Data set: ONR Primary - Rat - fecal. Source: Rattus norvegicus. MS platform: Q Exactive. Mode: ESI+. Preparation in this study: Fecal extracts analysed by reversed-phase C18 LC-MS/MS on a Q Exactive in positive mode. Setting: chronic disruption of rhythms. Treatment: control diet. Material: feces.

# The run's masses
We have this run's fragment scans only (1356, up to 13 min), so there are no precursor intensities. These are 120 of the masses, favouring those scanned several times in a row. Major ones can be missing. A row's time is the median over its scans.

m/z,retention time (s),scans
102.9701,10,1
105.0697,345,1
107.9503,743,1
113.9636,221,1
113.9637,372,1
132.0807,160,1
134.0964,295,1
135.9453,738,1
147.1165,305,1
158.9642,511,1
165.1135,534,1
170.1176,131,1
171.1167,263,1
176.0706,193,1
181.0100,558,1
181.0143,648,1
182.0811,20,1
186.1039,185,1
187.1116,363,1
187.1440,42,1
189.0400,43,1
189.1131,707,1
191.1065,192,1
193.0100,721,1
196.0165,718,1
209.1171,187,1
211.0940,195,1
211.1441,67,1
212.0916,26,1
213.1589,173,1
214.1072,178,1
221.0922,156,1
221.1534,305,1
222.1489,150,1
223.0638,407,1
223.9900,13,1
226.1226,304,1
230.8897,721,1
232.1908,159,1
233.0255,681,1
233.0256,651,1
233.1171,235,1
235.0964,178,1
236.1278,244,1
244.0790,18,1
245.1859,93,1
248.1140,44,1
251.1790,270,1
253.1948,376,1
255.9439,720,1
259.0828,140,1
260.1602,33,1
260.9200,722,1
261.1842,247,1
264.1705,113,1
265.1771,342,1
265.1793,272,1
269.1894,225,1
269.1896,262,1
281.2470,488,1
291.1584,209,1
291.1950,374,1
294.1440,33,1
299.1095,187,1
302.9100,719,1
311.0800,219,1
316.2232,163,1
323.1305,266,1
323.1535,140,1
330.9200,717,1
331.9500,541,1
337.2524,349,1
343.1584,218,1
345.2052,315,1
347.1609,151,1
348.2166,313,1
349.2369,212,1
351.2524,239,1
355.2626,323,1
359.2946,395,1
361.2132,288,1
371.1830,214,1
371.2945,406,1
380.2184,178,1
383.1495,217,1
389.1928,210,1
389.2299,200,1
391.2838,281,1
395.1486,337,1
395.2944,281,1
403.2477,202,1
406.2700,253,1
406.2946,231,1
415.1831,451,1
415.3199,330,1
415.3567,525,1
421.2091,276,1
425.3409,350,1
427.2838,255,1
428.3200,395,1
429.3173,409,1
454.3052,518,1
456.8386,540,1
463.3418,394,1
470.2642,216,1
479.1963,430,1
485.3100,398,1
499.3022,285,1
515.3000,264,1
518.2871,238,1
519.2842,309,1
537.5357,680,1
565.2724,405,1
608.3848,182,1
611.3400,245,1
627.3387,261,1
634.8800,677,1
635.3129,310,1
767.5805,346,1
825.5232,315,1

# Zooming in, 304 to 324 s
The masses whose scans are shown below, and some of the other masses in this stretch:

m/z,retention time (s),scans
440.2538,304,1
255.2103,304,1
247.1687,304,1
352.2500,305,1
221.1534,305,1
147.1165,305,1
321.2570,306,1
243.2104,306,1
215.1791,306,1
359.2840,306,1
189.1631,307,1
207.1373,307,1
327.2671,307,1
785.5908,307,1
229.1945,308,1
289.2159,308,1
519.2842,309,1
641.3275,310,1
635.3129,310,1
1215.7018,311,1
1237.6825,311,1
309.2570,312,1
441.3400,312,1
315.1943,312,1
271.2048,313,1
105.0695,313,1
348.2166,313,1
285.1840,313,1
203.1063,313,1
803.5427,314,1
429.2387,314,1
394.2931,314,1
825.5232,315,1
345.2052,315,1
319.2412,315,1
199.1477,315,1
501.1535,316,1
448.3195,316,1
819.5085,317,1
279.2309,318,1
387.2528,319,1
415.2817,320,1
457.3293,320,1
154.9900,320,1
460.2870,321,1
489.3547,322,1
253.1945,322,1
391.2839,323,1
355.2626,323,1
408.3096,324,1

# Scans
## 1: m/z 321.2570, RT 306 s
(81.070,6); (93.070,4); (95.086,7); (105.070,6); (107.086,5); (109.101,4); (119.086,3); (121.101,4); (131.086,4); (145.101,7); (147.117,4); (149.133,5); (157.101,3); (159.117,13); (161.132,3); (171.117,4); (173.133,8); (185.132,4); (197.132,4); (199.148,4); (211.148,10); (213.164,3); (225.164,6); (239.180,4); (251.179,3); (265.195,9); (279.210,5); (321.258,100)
Ion formula probably C24H33+. A better scan would help confirm this.
Ranked candidates for C24H36O2 [M+H-2H2O]+:
CC12CCC(O)CC1=CC(O)C1C2CCC2(C)C(C3=CCCC3)CCC12, p=26%
CC#CC(C)(O)C1CCC2C3CC=C4CC(O)CCC4(C)C3CCC21C, p=5%
CC12CCC(C3=CCCC3)CC1=CC(O)C1C2CCC2(C)C(O)CCC12, p=5%
C=CCC1(O)CC2C3CC=C4CC(O)CCC4(C)C3CCC2(C)C1=CC, p=3%
not listed, p=61%

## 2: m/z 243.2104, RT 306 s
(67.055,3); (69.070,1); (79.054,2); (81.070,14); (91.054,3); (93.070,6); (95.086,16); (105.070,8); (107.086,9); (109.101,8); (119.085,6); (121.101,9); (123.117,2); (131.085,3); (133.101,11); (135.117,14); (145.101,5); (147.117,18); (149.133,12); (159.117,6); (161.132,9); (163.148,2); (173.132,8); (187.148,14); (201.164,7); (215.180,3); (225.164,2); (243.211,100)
Assigned ions: 147.117 C11H15+, 95.086 C7H11+. Composition C18H27+; not identified further.

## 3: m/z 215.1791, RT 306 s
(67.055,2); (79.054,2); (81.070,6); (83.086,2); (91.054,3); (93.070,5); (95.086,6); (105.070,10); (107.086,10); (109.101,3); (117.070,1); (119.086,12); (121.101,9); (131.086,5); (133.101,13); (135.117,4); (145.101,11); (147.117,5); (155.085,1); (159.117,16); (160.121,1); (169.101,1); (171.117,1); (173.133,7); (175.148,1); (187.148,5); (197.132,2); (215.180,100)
Fragment formulas: 159.117 C12H15+, 145.101 C11H13+, 133.101 C10H13+, 119.086 C9H11+. Composition C16H23+; not identified further. Possibly formed in the source.

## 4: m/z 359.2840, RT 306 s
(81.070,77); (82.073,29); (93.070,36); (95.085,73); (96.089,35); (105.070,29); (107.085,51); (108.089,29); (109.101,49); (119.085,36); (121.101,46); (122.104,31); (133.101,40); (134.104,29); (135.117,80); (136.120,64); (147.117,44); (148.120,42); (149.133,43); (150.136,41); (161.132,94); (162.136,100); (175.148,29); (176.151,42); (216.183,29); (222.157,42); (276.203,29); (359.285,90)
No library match. No formula scored well. Small ions: 135.117 C10H15+, 109.101 C8H13+, 107.085 C8H11+, 95.085 C7H11+, 81.070 C6H9+.

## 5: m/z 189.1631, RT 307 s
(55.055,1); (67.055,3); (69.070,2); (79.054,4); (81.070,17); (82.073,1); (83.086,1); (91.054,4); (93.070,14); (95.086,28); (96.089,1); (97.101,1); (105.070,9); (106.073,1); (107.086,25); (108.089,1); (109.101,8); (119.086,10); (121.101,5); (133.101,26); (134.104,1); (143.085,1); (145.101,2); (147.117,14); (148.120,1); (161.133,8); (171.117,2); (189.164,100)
Fragments: 133.101 C10H13+, 107.086 C8H11+, 95.086 C7H11+. Composition C14H21+; not identified further.

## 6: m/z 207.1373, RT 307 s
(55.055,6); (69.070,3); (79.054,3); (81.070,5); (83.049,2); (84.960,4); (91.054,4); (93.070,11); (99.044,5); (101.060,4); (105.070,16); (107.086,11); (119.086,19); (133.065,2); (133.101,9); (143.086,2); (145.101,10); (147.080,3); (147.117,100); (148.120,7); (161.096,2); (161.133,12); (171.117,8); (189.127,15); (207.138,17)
Peaks explained: 189.127 C13H17O+, 147.117 C11H15+, 119.086 C9H11+, 105.070 C8H9+. Composition C13H19O2+; not identified further.

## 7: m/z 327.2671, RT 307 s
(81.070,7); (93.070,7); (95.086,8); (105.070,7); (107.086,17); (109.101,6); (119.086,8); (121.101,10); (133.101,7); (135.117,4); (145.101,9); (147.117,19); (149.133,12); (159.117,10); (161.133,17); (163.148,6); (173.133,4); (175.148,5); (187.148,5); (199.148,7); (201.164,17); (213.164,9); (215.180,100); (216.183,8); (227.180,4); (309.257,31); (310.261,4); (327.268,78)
Assigned ions: 309.257 C23H33+, 215.180 C16H23+, 147.117 C11H15+. Composition C23H35O+; not identified further. Likely class: Steroids and steroid derivatives.

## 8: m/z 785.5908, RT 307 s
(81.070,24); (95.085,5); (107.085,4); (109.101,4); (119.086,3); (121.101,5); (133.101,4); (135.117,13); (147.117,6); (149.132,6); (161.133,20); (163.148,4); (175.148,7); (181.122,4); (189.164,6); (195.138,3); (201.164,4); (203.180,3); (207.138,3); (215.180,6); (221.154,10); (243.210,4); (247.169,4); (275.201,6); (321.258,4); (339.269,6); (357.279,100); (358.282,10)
Composition C48H81O8+; not identified further. Likely class: Steroids and steroid derivatives.

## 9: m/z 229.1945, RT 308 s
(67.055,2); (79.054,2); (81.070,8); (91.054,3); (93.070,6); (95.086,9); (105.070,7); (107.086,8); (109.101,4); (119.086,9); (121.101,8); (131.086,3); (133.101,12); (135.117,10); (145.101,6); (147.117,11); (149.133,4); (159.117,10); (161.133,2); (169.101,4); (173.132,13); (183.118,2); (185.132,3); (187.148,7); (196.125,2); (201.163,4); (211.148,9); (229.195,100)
Fragments: 173.132 C13H17+, 147.117 C11H15+, 133.101 C10H13+. Composition C17H25+; not identified further.

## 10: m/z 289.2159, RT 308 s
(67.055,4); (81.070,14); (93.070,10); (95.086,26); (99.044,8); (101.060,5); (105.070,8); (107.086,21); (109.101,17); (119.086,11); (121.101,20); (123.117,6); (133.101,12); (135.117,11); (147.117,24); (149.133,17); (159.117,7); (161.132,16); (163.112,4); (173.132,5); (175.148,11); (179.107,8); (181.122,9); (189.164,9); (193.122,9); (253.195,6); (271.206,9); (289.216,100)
Peaks explained: 147.117 C11H15+, 107.086 C8H11+, 95.086 C7H11+. Composition C19H29O2+; not identified further.

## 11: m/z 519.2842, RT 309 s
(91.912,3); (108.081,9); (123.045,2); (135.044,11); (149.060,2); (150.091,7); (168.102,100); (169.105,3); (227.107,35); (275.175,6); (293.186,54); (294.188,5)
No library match. Ranked ion formulas (unconfirmed): C31H39N2O5+ 0.23. Small ions: 108.081 C7H10N+.

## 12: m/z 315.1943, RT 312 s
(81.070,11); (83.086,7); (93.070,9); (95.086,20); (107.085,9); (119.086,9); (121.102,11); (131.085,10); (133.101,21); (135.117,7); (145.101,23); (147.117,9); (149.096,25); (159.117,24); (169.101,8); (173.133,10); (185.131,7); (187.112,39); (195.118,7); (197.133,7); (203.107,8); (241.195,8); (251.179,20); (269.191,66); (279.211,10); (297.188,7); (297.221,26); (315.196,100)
Peaks explained: 269.191 C19H25O+, 187.112 C13H15O+. Composition C20H27O3+; not identified further.

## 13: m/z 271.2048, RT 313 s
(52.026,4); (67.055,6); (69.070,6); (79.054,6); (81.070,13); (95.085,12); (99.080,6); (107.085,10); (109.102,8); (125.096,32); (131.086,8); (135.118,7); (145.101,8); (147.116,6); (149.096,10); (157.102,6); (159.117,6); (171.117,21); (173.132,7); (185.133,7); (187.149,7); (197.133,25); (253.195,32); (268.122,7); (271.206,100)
Fragment formulas: 253.195 C19H25+, 197.133 C15H17+, 125.096 C8H13O+. Composition C19H27O+; not identified further.

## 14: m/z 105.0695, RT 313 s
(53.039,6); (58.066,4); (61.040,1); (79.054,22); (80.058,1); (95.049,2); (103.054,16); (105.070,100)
Assigned product ions: 79.054 C6H7+, 53.039 C4H5+. Composition C8H9+; not identified further.

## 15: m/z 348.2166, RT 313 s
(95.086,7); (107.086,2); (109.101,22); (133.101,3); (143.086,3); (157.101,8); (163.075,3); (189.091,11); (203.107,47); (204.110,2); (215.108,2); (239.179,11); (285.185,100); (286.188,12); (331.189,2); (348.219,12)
Fragments: 285.185 C19H25O2+, 203.107 C13H15O2+. C20H30NO4+; most likely C20H26O4 as [M+NH4]+. No structure assigned. Likely class: Prenol lipids.
Ranked candidates for C20H26O4 [M+NH4]+:
CC(C(=O)O)c1ccc2c(c1)CCC1C(C)(C(=O)O)CCCC21C, p=36%
not listed, p=64%

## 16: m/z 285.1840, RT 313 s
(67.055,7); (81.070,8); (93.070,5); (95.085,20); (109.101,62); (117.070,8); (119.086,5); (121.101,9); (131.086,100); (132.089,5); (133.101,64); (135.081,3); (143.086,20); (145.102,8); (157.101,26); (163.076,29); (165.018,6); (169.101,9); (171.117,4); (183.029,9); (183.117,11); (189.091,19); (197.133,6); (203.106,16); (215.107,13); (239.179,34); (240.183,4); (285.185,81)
Assigned ions: 133.101 C10H13+, 131.086 C10H11+, 109.101 C8H13+. Composition C19H25O2+; not identified further.

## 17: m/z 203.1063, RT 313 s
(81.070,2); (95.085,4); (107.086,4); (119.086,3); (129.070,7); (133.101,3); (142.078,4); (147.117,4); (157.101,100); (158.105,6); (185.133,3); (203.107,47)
Peaks explained: 157.101 C12H13+, 129.070 C10H9+, 95.085 C7H11+. Composition C13H15O2+; not identified further.

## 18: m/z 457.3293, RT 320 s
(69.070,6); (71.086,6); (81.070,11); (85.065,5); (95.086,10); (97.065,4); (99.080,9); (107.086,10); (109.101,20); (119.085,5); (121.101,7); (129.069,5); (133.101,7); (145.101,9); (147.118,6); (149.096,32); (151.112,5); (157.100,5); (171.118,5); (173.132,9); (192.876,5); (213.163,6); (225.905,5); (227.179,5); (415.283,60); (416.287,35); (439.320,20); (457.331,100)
Ion formula probably C29H45O4+. A better scan would help confirm this.
Ranked candidates for C29H44O4 [M+H]+:
CC(C)=CCCC1=C2C(CC3(C)C2CC(O)C2C4(C)CCC(O)C(C)C4CCC23C)OC1=O, p=22%
CC1(C)CC2C3=CCC4C5(C)CCC(O)C(C)(C=O)C5CCC4(C)C3(C)CC(=O)C2CC1O, p=3%
not listed, p=75%

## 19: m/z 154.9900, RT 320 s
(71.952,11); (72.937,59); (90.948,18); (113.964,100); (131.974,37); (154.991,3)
Reads as inorganic or metal-containing ion.

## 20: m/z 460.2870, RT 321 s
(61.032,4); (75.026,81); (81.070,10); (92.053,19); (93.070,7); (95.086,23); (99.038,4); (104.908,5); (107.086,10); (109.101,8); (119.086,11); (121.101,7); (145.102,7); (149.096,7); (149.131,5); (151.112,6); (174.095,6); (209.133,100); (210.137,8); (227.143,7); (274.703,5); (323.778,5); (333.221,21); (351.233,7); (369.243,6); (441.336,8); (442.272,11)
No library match. Ranked ion formulas (unconfirmed): C27H42NO3S+ 0.47. Small ions: 119.086 C9H11+, 109.101 C8H13+, 107.086 C8H11+, 95.086 C7H11+, 81.070 C6H9+.

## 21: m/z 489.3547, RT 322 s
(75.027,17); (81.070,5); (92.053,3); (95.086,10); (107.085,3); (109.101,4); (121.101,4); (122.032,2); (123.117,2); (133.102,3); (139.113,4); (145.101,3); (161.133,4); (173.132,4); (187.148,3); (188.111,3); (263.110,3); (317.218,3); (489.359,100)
Ion formula probably C30H49O5+. The call may need more than this one scan.

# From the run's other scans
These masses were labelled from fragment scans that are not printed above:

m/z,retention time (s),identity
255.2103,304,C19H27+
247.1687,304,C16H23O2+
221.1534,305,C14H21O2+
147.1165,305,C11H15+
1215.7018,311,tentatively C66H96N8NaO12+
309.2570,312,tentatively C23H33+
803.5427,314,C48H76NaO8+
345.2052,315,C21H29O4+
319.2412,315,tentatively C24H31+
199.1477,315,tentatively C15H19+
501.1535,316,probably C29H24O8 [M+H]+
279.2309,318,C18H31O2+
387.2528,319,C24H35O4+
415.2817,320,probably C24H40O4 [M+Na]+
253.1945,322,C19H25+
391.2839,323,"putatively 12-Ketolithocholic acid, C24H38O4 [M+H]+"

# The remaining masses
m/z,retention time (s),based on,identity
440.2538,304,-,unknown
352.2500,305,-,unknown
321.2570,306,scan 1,tentatively C24H33+
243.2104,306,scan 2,C18H27+
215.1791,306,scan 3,C16H23+
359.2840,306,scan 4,unknown
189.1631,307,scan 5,C14H21+
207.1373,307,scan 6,C13H19O2+
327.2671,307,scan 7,C23H35O+
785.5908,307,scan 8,C48H81O8+
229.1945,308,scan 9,C17H25+
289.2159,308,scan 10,C19H29O2+
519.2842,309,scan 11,unknown
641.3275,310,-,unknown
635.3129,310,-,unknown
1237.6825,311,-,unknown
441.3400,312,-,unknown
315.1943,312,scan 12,C20H27O3+
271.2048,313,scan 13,C19H27O+
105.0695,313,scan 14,C8H9+
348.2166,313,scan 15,probably C20H26O4 [M+NH4]+
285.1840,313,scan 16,C19H25O2+
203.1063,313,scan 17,C13H15O2+
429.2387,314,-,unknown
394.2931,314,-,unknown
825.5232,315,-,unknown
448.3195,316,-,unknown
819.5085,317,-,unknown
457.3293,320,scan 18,tentatively C29H45O4+
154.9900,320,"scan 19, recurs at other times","probably an inorganic or metal-containing ion (perhaps background, or a peak's tail)"
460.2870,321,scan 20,unknown
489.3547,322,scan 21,tentatively C30H49O5+
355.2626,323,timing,probably [M+H-2H2O]+ of the molecule that gives 391.2839 (putatively 12-Ketolithocholic acid)
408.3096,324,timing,probably [M+NH4]+ of the molecule that gives 391.2839 (putatively 12-Ketolithocholic acid)

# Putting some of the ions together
- At 323 s, 3 masses probably come from one molecule, putatively 12-Ketolithocholic acid (C24H38O4): 391.2839 [M+H]+, 408.3096 [M+NH4]+ and 355.2626 [M+H-2H2O]+.